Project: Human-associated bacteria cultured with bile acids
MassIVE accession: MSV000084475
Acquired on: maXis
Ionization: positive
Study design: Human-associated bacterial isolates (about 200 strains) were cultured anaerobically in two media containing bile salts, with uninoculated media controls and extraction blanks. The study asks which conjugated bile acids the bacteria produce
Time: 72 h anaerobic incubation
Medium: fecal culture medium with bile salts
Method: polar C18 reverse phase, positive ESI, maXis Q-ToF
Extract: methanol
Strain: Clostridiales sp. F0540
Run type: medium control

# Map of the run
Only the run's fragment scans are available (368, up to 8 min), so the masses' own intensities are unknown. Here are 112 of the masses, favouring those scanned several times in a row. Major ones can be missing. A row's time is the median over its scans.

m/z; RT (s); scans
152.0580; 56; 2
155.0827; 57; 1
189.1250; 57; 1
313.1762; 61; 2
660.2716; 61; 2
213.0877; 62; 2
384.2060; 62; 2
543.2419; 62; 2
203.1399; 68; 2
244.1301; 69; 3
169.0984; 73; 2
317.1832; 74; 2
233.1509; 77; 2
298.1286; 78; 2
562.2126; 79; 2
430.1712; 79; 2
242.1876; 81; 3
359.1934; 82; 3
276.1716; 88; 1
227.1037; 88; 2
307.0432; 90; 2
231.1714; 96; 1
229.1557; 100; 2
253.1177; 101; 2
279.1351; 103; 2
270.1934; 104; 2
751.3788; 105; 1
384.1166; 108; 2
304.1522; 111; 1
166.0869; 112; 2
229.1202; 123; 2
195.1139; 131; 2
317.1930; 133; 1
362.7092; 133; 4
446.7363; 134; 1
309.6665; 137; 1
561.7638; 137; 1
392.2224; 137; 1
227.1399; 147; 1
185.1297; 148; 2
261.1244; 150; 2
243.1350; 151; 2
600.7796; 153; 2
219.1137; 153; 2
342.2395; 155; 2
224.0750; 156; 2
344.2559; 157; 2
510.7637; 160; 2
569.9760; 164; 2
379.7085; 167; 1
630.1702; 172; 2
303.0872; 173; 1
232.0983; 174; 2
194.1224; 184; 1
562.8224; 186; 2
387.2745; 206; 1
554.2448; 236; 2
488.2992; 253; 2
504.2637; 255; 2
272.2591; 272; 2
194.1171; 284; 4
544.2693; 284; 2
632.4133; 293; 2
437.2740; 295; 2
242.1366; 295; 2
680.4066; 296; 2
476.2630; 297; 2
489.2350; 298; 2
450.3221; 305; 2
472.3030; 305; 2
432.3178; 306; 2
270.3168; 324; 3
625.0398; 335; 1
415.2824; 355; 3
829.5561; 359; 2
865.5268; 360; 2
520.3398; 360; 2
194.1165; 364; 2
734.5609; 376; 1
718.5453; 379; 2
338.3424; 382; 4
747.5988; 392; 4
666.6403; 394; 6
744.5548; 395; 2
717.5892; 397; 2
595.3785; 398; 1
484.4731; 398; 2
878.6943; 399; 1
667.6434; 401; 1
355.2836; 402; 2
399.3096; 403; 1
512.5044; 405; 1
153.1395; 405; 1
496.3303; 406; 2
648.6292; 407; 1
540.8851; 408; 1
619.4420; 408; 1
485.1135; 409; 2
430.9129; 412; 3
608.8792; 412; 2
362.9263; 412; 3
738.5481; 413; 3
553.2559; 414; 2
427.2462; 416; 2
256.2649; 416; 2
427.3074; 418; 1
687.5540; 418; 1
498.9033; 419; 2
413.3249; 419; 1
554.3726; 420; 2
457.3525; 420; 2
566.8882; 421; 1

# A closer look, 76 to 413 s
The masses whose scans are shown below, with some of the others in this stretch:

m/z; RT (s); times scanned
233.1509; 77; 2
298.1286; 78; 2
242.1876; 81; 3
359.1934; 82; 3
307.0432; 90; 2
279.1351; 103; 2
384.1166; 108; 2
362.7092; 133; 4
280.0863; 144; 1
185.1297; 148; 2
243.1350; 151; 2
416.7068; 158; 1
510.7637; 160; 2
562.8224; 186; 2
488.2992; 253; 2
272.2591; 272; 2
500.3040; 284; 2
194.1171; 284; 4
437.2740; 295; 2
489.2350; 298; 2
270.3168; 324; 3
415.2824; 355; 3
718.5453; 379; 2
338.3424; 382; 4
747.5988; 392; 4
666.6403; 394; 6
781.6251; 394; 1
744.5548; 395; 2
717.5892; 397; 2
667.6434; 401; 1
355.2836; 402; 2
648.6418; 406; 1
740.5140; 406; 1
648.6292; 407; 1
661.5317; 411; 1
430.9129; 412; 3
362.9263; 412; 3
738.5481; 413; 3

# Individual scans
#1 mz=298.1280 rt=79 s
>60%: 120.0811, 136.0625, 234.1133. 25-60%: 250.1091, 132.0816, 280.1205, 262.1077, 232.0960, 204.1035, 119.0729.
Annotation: C14H20NO6+; most likely C14H19NO6 as [M+H]+. No structure assigned. Estimated probability 0.92.
Assigned peaks: 119.0729 C8H9N+• | 120.0811 C8H10N+ | 132.0816 C9H10N+ | 232.0960 C13H14NO3+ | 234.1133 C13H16NO3+ (CH2O2 + H2O lost) | 262.1077 C14H16NO4+ (2 H2O lost)
Candidates for C14H19NO6 [M+H]+, with the chance of each: 0.22 O=C(O)C(Cc1ccccc1)NCC(=O)C(O)C(O)CO | 0.10 O=C(O)C(Cc1ccccc1)NCC1(O)OCC(O)C1O | 0.03 O=CC(NC(Cc1ccccc1)C(=O)O)C(O)C(O)CO (in silico) | 0.65 other

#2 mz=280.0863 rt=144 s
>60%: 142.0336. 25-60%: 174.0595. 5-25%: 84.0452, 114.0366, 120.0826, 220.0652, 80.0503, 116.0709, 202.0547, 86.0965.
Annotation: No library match. No formula scored well. Neutral losses: C2H4O2 to 220.0652. Small ions: 116.0709 C5H10NO2+, 86.0965 C5H12N+, 84.0452 C4H6NO+, 80.0503 C5H6N+.

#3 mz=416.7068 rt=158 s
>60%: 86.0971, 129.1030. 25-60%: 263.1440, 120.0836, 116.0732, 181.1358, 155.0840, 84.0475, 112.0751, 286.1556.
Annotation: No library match. No formula scored well. Small ions: 129.1030 C6H13N2O+, 86.0971 C5H12N+.

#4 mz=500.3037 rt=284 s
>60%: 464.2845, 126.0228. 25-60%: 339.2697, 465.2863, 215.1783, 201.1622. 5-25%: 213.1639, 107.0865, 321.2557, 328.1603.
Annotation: Level 3: C26H45NO6S | [M+H]+ | Taurodeoxycholic acid or isomer | O=C(CCC(C)C1CCC2C3CCC4CC(O)CCC4(C)C3CC(O)C12C)NCCS(=O)(=O)O Ambiguous: Taurochenodeoxycholic acid (CC(CCC(=O)NCCS(=O)(=O)O)C1CCC2C3C(O)CC4CC(O)CCC4(C)C3CCC12C) fits too.
Assigned peaks: 126.0228 C2H8NO3S+ | 213.1639 C16H21+ | 215.1783 C16H23+ | 321.2557 C24H33+ | 464.2845 C26H42NO4S+ (2 H2O lost)

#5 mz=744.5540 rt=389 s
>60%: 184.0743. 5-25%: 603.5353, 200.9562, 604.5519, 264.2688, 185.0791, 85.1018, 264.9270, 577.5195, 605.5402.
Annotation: Ion formula C41H79NO8P+; adduct and structure open. Estimated probability 0.99.
Assigned peaks: 85.1018 C6H13+ | 184.0743 C5H15NO4P+ | 264.2688 C18H34N+ | 577.5195 C37H69O4+ | 603.5353 C39H71O4+

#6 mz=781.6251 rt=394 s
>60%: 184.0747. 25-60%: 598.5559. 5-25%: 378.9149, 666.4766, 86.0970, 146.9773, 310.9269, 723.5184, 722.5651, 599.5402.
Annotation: Ion formula probably C43H87N2NaO6P+. This scan alone may not settle the call. Estimated probability 0.71.
Assigned peaks: 86.0970 C5H12N+ | 184.0747 C12H10NO+

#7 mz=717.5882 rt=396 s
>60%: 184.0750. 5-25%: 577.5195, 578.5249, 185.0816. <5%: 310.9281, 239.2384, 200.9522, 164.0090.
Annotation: A weak lead: SM 35:1;O2, C40H81N2O6P, [M+H]+. Estimated probability 0.67.
Assigned peaks: 184.0750 C12H10NO+

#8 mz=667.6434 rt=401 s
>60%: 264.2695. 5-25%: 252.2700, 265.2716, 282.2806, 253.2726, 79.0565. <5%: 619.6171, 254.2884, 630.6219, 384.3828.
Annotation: Probably Cer 42:1;O3, C42H83NO4, as [M+H]+. What was isolated is the M+1 isotope of that ion. Estimated probability 0.71.

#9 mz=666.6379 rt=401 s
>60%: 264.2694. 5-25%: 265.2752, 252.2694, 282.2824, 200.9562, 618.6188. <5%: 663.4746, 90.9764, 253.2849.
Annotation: C42H84NO4+; most likely C42H83NO4 as [M+H]+. No structure assigned. Estimated probability 0.93.
Assigned peaks: 252.2694 C17H34N+ | 264.2694 C18H34N+ | 618.6188 C41H80NO2+ (CH4O2 lost)

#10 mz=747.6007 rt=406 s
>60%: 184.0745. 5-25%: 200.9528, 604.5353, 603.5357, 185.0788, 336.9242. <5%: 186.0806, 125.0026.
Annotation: Ion formula probably C41H84N2O7P+. This scan alone may not settle the call.

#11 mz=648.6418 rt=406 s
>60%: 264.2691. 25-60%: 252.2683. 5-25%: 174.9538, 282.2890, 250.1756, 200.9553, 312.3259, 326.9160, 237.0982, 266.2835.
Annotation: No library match. Tentative formulas, best first: C46H82N+ 0.17.

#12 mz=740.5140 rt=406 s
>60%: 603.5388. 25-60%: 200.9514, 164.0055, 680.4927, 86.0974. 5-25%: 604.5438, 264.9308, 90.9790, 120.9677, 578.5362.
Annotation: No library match. No formula scored well. Neutral losses: C2H4O2 to 680.4927.

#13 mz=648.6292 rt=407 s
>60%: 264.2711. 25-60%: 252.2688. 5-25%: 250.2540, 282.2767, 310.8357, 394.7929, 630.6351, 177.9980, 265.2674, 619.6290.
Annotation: Ion formula C42H82NO3+; adduct and structure open.

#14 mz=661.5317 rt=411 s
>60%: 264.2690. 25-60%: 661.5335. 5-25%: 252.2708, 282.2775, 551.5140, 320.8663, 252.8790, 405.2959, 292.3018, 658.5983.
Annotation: A weak lead: HexCer 30:1;O2, C36H69NO8, [M+NH4]+. This scan alone may not settle the call. Estimated probability 0.69.
Assigned peaks: 264.2690 C18H34N+ | 282.2775 C18H36NO+ | 405.2959 C20H41N2O6+ | 551.5140 C34H67N2O3+ | 661.5335 C36H73N2O8+ (precursor)

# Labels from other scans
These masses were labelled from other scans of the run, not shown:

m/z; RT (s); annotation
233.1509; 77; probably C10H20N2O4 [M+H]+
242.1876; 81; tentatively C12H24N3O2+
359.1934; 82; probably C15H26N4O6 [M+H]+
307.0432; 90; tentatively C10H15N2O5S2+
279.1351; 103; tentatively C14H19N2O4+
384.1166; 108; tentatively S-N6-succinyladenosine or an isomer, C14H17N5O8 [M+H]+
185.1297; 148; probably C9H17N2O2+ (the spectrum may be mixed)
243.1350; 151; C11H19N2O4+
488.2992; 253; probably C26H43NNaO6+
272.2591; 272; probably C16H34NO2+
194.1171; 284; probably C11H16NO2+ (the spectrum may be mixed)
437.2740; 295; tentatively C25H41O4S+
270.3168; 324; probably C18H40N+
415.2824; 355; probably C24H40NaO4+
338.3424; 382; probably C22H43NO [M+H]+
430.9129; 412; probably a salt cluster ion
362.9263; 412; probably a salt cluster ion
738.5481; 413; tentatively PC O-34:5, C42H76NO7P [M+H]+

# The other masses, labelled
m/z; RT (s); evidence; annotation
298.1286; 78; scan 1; probably C14H19NO6 [M+H]+
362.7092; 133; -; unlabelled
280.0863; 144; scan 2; unlabelled
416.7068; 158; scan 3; unlabelled
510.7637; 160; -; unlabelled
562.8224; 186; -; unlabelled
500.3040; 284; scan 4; tentatively Taurodeoxycholic acid or an isomer, C26H45NO6S [M+H]+
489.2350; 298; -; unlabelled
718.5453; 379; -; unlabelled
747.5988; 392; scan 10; tentatively C41H84N2O7P+
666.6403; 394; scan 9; probably C42H83NO4 [M+H]+
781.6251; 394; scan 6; tentatively C43H87N2NaO6P+
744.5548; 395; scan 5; C41H79NO8P+
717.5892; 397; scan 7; tentatively SM 35:1;O2, C40H81N2O6P [M+H]+
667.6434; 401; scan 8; perhaps an isotope peak of C42H84NO4+
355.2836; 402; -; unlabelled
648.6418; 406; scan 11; unlabelled
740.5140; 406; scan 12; unlabelled
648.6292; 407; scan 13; probably C42H82NO3+
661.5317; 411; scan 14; tentatively HexCer 30:1;O2, C36H69NO8 [M+NH4]+